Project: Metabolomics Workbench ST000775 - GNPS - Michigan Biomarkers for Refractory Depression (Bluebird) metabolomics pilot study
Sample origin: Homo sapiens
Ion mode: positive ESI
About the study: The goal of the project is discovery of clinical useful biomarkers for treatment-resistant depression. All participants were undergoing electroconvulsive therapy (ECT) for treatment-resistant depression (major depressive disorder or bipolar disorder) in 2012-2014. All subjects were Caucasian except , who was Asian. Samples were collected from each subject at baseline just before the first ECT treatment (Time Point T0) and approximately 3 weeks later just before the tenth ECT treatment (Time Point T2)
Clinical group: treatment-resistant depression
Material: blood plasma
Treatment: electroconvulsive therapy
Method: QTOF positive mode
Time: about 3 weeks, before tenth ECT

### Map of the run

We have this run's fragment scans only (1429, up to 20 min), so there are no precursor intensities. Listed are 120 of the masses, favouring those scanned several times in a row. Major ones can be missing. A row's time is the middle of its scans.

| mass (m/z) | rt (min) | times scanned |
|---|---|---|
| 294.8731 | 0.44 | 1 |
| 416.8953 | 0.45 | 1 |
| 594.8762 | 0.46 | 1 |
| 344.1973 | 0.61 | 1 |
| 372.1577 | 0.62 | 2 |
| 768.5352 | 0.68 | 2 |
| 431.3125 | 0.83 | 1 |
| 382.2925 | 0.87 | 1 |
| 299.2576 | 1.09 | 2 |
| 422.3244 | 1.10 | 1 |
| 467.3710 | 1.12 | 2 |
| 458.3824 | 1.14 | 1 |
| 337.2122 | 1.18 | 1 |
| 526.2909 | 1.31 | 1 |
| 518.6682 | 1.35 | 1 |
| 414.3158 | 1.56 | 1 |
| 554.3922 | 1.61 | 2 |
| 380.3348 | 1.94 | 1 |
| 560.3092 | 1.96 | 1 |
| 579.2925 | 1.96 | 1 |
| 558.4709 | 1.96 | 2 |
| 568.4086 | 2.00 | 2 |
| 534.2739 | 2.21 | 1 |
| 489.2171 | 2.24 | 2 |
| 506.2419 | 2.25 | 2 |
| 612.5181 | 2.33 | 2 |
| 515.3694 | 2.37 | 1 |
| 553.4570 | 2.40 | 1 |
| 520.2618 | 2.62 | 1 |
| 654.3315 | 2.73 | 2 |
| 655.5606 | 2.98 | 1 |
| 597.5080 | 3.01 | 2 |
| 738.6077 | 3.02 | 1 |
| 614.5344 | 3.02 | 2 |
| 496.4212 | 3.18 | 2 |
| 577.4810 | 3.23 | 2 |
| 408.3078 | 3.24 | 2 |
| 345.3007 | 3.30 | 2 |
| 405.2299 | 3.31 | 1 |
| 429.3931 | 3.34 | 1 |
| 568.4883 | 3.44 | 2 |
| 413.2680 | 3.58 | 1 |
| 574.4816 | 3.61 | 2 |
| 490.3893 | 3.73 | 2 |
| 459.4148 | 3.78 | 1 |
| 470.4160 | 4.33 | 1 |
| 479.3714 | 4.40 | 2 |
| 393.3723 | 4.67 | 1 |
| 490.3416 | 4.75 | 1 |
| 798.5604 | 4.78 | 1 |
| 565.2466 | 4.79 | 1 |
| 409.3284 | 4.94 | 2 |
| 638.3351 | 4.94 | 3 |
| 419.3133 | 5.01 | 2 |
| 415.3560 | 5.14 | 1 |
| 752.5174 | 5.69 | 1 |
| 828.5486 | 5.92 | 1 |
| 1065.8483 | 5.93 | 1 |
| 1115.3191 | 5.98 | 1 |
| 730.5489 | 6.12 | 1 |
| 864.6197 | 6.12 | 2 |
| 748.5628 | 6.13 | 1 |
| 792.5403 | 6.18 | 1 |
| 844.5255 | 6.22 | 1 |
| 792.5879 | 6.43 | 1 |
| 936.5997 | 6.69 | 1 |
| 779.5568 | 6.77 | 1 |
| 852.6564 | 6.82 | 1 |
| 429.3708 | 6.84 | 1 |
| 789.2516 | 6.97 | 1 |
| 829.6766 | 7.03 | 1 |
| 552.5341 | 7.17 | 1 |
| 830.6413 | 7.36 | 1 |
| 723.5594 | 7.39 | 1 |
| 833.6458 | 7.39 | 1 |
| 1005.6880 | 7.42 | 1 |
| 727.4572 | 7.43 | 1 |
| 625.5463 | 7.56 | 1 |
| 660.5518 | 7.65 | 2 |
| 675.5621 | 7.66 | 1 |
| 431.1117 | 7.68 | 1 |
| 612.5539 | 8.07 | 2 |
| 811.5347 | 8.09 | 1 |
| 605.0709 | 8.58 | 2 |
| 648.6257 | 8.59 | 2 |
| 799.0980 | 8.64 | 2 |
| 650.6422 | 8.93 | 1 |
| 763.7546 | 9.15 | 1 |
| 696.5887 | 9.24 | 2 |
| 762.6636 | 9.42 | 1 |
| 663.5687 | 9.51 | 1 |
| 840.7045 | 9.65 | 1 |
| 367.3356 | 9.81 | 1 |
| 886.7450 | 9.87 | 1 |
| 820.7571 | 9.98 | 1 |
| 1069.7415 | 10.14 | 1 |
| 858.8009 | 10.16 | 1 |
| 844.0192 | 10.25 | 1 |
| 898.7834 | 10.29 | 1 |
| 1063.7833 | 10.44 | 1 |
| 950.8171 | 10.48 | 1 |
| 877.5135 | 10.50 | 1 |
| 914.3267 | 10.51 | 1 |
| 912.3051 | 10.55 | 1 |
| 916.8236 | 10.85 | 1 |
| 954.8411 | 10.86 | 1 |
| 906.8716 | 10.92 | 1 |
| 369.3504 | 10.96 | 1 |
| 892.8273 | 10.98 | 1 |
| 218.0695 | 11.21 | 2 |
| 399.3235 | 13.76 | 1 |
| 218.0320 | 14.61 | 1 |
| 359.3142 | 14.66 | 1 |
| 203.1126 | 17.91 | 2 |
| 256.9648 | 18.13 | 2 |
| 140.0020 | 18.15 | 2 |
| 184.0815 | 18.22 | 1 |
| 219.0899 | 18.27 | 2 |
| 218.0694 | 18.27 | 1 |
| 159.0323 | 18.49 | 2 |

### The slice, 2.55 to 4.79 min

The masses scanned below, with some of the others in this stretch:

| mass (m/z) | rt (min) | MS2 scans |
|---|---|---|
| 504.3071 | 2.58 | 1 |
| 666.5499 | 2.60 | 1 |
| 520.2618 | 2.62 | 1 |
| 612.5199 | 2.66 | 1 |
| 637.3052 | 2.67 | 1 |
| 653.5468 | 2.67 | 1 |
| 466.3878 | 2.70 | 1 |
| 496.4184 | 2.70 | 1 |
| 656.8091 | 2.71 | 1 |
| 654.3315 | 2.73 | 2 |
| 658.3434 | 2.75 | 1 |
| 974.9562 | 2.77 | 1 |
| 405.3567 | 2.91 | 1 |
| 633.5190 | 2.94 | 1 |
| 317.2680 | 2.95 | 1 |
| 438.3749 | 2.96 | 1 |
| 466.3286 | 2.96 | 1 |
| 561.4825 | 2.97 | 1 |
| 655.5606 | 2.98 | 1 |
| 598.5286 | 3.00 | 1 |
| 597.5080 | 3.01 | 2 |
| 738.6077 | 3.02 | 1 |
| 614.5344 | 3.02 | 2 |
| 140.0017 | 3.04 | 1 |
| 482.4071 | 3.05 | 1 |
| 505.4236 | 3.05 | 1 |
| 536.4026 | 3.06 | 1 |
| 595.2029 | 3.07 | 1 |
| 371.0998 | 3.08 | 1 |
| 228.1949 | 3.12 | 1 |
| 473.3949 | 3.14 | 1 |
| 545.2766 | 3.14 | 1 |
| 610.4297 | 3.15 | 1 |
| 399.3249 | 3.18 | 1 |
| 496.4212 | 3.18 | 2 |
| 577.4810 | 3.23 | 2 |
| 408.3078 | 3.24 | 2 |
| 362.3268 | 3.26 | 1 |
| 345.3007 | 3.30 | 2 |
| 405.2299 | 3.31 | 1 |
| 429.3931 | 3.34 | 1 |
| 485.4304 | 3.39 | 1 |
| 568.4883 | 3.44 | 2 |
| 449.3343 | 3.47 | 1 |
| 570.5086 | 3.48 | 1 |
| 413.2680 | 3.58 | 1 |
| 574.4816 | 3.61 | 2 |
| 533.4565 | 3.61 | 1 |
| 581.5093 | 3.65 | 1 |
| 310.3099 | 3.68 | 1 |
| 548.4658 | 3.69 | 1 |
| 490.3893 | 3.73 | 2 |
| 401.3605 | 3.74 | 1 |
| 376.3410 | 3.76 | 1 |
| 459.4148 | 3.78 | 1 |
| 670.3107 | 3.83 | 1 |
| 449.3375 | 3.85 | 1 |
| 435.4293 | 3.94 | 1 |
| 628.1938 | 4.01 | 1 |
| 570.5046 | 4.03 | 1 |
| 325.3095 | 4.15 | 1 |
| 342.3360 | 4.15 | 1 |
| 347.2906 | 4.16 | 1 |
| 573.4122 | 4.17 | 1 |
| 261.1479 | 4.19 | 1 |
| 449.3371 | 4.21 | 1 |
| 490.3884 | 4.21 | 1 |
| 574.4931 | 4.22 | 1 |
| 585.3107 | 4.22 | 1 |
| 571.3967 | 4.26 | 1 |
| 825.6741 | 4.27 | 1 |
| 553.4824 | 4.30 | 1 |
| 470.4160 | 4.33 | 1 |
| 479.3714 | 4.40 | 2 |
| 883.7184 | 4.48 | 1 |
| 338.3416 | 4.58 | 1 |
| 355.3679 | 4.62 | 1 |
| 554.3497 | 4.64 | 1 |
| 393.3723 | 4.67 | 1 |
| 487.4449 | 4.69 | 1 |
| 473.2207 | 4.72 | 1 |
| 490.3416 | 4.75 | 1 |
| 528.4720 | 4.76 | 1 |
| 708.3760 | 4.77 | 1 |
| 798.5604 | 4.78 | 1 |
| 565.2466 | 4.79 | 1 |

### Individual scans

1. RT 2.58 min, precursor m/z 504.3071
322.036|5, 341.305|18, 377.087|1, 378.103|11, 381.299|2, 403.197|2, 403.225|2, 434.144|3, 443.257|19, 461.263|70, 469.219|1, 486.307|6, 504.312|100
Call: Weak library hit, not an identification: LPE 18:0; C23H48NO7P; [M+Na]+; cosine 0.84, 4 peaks. Formula candidates: C23H48NNaO7P+, score 0.13.

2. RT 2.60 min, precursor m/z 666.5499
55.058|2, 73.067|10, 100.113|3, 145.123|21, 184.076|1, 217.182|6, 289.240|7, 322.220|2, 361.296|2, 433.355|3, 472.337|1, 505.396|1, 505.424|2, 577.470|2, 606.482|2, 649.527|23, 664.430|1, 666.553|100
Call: Tentative composition C36H76NO9+.

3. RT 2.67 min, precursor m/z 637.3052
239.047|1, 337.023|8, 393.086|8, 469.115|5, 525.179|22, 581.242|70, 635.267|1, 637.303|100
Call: Tentative composition C33H51O8P2+. Another ion of the same compound would help confirm this.

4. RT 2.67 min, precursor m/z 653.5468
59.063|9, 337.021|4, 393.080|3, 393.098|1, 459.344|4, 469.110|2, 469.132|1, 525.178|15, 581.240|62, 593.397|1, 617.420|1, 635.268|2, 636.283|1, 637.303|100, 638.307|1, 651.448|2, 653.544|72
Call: Tentative composition C38H73N2O6+. Another ion of the same compound would help confirm this. Much of the strong signal is not assigned to this ion.

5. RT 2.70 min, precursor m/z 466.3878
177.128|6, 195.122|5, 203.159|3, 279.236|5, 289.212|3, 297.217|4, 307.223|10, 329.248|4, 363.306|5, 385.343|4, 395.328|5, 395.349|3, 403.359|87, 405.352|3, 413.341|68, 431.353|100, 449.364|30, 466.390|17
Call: Tentative composition C28H52NO4+. Another ion of the same compound would help confirm this.

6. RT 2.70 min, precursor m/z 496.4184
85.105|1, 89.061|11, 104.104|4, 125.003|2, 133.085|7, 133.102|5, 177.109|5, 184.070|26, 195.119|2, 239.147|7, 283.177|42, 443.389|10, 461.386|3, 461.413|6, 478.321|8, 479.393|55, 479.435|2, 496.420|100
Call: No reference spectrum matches. No confident formula. Precursor loses NH3 to 479.393. Fragments with one fitting formula: 133.102 C10H13+.

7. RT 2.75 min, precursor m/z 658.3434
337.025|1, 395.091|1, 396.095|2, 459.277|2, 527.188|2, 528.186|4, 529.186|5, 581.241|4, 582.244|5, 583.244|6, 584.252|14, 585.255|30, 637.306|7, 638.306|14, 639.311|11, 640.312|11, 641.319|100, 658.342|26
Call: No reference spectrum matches. Formula candidates: C36H49N3NaO7+, score 0.24; C36H47F3N3O5+, score 0.10; C39H46F2N3O4+, score 0.09. Precursor loses NH3 to 641.319.

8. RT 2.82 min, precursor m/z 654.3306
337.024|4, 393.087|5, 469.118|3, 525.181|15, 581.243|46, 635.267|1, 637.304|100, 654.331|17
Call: [M+NH4]+ of C33H50O8P2; best candidate, uncertain: CC(C)(C)c1ccc(OP2(=O)OCC3(CO2)COP(=O)(Oc2ccc(C(C)(C)C)cc2C(C)(C)C)OC3)c(C(C)(C)C)c1.
Ranked candidates for C33H50O8P2 [M+NH4]+: CC(C)(C)c1ccc(OP2(=O)OCC3(CO2)COP(=O)(Oc2ccc(C(C)(C)C)cc2C(C)(C)C)OC3)c(C(C)(C)C)c1 (63%) | none of these (37%)

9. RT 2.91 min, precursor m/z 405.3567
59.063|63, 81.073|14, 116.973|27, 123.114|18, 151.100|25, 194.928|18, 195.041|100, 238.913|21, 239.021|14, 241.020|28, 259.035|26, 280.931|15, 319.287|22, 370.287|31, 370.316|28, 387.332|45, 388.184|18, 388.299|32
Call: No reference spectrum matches. No confident formula.

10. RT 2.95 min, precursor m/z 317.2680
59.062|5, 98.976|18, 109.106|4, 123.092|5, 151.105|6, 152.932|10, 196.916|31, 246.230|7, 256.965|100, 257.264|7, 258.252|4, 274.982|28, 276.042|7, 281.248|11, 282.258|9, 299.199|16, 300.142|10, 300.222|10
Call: Tentative composition C18H37O4+. A better scan would help confirm this. Much of the strong signal is not assigned to this ion.

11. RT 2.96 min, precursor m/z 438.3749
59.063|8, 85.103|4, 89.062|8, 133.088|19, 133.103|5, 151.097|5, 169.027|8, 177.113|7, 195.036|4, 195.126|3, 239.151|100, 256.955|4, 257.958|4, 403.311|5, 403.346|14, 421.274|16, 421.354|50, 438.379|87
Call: C23H52NO6+; most likely C23H48O6 as [M+NH4]+. No structure assigned. Class: Organooxygen compounds. A better scan would help confirm this.
Ranked candidates for C23H48O6 [M+NH4]+: 2-[2-[2-[2-(2-tridecoxyethoxy)ethoxy]ethoxy]ethoxy]ethanol, CCCCCCCCCCCCCOCCOCCOCCOCCOCCO (31%) | none of these (69%)

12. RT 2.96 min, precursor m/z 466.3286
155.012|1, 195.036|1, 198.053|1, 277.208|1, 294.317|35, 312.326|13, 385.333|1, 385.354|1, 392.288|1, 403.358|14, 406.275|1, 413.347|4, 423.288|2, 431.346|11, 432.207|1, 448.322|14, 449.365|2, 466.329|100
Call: Probably LPE O-18:1, C23H48NO6P, as [M+H]+.

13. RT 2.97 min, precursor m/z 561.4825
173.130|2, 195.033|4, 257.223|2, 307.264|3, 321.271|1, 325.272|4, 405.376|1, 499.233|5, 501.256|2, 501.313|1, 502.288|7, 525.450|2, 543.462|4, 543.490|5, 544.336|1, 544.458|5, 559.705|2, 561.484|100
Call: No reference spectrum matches. No confident formula. Precursor loses NH3 to 544.458.

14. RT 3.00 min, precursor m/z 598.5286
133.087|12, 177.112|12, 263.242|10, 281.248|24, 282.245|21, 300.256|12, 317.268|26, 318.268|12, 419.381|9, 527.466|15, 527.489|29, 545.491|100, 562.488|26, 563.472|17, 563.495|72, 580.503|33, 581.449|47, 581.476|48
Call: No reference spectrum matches. No confident formula. Precursor loses H2O + NH3 to 563.495. Fragments with one fitting formula: 133.087 C6H13O3+.

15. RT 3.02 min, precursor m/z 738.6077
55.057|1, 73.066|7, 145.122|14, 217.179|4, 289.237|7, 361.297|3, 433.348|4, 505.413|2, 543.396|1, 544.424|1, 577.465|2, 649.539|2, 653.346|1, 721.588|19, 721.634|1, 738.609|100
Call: Tentative composition C40H84NO10+.
Ranked candidates for C40H80O10 [M+NH4]+: 1,6,11,16,21,26,31,36,41,46-decaoxacyclopentacontane, C1CCOCCCCOCCCCOCCCCOCCCCOCCCCOCCCCOCCCCOCCCCOCCCCOC1 (46%) | none of these (54%)

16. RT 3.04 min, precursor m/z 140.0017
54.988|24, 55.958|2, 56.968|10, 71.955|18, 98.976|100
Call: Likely inorganic or metal-containing ion.

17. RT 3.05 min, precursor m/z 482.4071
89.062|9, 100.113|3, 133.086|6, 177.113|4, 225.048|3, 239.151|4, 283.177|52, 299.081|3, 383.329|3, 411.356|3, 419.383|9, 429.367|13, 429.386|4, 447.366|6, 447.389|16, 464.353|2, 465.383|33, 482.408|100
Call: C25H56NO7+; most likely C25H52O7 as [M+NH4]+. No structure assigned. Class: Organooxygen compounds.
Ranked candidates for C25H52O7 [M+NH4]+: CCCCCCCCCCCCCOCCOCCOCCOCCOCCOCCO (20%) | CCCCCCCCCCCC(C)OCCOCCOCCOCCOCCOCCO (in silico) (5%) | none of these (75%)

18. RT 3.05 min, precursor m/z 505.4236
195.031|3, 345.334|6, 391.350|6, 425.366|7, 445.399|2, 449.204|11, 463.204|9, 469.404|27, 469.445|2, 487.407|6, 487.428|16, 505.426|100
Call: Tentative composition C32H57O4+.

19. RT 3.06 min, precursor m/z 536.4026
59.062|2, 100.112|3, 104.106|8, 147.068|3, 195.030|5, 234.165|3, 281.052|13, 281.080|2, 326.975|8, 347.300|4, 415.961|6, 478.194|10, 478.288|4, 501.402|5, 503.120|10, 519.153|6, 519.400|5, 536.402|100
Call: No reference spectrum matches. No confident formula. Fragments with one fitting formula: 104.106 C5H14NO+, 100.112 C6H14N+. Often a marker: 104.106 (choline); isomers are possible.

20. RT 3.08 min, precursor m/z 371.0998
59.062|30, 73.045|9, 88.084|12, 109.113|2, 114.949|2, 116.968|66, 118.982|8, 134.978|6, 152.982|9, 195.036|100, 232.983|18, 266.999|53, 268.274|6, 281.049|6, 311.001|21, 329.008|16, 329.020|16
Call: Likely siloxane background ion. A better scan would help confirm this.

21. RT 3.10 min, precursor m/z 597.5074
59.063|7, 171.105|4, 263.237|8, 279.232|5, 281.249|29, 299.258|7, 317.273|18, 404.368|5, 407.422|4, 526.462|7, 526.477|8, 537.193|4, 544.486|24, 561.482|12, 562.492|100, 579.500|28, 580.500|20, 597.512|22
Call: Tentative composition C36H69O6+.

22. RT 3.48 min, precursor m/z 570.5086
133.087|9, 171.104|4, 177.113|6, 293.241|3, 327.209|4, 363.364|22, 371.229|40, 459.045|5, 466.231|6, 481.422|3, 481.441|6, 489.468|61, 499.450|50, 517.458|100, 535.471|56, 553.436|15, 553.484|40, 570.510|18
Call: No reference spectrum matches. No confident formula. Precursor loses NH3 to 553.484. Fragments with one fitting formula: 133.087 C6H13O3+.

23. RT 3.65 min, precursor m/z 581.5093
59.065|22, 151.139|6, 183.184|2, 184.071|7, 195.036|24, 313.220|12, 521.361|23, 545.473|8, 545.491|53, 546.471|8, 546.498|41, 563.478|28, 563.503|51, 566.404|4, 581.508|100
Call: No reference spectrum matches. No confident formula. Precursor loses H2O to 563.503, 2 H2O to 545.491.

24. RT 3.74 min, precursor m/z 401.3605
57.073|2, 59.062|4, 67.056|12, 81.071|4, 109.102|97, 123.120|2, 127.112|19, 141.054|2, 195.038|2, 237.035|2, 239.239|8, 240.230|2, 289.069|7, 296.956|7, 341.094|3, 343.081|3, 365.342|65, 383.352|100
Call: C24H49O4+; most likely C24H48O4 as [M+H]+. No structure assigned.

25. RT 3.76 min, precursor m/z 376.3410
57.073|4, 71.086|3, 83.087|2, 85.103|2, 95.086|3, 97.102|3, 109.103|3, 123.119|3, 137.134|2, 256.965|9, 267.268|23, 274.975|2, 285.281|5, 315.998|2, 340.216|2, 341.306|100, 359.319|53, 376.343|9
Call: C21H46NO4+; most likely C21H42O4 as [M+NH4]+. No structure assigned.

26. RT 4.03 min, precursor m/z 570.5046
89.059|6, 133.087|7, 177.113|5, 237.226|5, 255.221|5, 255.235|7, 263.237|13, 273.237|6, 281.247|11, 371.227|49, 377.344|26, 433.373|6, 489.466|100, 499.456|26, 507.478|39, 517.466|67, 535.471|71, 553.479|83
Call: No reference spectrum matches. No confident formula. Precursor loses H2O + NH3 to 535.471. Fragments with one fitting formula: 133.087 C6H13O3+.

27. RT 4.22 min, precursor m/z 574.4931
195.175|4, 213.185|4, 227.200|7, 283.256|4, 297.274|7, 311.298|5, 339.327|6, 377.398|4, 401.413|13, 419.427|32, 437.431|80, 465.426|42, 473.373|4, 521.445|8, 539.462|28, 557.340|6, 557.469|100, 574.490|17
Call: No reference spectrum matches. No confident formula. Precursor loses NH3 to 557.469, H2O + NH3 to 539.462.

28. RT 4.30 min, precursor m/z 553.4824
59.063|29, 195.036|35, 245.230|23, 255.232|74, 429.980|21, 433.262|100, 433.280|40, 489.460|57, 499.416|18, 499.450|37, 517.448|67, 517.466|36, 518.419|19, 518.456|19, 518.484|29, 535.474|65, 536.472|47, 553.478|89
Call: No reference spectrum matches. No confident formula. Precursor loses H2O to 535.474, 2 H2O to 517.466.

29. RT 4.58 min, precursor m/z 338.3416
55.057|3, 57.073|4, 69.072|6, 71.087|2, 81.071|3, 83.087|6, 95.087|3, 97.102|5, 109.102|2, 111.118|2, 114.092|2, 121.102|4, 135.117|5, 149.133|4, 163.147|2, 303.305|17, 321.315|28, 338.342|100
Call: Ion formula C22H44NO+; adduct and structure open. Class: Fatty Acyls.

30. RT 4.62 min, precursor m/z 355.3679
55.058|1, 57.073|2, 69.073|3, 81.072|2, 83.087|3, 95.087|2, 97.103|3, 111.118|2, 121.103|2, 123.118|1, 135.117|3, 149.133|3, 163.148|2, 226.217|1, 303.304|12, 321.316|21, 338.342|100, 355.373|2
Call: Tentative composition C22H47N2O+.

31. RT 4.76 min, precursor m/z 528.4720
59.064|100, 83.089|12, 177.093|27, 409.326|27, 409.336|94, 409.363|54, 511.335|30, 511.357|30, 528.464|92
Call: Tentative composition C30H62N3O4+. Another ion of the same compound would help confirm this.

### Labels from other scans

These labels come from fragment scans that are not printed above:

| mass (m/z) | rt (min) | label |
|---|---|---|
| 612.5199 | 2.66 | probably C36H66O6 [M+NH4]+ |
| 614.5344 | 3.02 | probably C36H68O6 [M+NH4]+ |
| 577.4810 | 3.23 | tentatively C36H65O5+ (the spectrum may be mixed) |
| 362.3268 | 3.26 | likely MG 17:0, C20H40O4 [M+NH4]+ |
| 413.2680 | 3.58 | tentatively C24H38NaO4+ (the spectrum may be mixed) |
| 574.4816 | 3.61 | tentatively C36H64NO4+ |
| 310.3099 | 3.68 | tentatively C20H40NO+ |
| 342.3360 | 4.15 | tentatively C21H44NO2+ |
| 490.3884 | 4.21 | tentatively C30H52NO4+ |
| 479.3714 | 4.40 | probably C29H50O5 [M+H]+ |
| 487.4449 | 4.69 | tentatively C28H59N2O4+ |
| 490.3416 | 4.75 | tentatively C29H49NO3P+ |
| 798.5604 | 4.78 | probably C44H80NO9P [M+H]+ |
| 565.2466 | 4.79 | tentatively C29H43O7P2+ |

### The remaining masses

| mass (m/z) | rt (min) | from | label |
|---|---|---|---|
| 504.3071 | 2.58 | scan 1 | unlabelled |
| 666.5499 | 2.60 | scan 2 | tentatively C36H76NO9+ |
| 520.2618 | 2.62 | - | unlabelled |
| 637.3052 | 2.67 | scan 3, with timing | probably [M+H]+ of the molecule that gives 654.3315 (C33H50O8P2), usually a lab contaminant |
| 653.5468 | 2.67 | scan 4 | tentatively C38H73N2O6+ (the spectrum may be mixed) |
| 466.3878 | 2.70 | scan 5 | tentatively C28H52NO4+ |
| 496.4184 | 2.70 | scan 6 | unlabelled |
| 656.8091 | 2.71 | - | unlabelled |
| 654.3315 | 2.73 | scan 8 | tentatively CC(C)(C)c1ccc(OP2(=O)OCC3(CO2)COP(=O)(Oc2ccc(C(C)(C)C)cc2C(C)(C)C)OC3)c(C(C)(C)C)c1, C33H50O8P2 [M+NH4]+, usually a lab contaminant |
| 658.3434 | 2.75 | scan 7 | unlabelled |
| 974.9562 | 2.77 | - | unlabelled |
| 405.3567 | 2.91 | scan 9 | unlabelled |
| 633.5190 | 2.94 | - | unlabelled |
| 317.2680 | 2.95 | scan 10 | tentatively C18H37O4+ (the spectrum may be mixed) |
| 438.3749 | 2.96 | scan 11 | probably C23H48O6 [M+NH4]+ |
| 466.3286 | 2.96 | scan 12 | likely LPE O-18:1, C23H48NO6P [M+H]+ |
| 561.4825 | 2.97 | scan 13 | unlabelled |
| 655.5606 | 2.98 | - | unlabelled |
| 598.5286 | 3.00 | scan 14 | unlabelled |
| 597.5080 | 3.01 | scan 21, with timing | probably [M+H]+ of the molecule that gives 614.5344 (C36H68O6) |
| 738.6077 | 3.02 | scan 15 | tentatively C40H84NO10+ |
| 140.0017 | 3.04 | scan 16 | probably an inorganic or metal-containing ion |
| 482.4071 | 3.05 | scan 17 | probably C25H52O7 [M+NH4]+ |
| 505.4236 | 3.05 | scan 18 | tentatively C32H57O4+ |
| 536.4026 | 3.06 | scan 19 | unlabelled |
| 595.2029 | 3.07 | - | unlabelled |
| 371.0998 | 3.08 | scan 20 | probably a siloxane background ion |
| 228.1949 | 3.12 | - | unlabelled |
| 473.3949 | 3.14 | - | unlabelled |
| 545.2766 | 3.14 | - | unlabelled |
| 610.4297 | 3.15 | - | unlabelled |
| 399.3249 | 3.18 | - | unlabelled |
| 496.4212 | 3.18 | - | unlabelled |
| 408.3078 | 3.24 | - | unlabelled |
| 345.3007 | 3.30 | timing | probably [M+H]+ of the molecule that gives 362.3268 (likely MG 17:0) |
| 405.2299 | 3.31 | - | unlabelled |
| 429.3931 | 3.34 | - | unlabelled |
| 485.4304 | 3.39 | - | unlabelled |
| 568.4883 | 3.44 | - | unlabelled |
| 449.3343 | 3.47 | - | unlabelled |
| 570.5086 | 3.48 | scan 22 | unlabelled |
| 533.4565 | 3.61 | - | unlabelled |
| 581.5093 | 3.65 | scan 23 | unlabelled |
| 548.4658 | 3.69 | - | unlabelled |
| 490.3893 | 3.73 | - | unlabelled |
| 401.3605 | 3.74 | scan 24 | probably C24H48O4 [M+H]+ |
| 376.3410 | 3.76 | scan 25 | probably C21H42O4 [M+NH4]+ |
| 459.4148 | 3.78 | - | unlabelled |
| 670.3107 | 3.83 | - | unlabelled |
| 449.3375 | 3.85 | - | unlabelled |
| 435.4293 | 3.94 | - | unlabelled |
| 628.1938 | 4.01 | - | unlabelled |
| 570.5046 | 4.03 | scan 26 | unlabelled |
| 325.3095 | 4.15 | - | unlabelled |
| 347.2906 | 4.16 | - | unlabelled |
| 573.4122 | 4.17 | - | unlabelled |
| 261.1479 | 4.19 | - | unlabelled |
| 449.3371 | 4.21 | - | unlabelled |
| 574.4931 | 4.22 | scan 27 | unlabelled |
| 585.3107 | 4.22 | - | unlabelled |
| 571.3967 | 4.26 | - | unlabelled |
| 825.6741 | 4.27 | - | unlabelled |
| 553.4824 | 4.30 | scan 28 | unlabelled |
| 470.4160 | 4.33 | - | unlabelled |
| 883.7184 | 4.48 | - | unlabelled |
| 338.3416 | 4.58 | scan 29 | C22H44NO+ |
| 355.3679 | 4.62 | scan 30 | tentatively C22H47N2O+ |
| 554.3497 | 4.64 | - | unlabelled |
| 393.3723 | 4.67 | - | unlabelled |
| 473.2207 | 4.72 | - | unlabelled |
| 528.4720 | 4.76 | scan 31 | tentatively C30H62N3O4+ |
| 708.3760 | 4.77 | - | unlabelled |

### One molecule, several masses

- At 2.73 min, 2 masses probably come from one molecule, tentatively CC(C)(C)c1ccc(OP2(=O)OCC3(CO2)COP(=O)(Oc2ccc(C(C)(C)C)cc2C(C)(C)C)OC3)c(C(C)(C)C)c1 (C33H50O8P2), usually a lab contaminant: 654.3315 [M+NH4]+ and 637.3052 [M+H]+.
- At 3.02 min, 2 masses probably come from one molecule, C36H68O6: 614.5344 [M+NH4]+ and 597.5080 [M+H]+.
- At 3.26 min, 2 masses probably come from one molecule, likely MG 17:0 (C20H40O4): 362.3268 [M+NH4]+ and 345.3007 [M+H]+.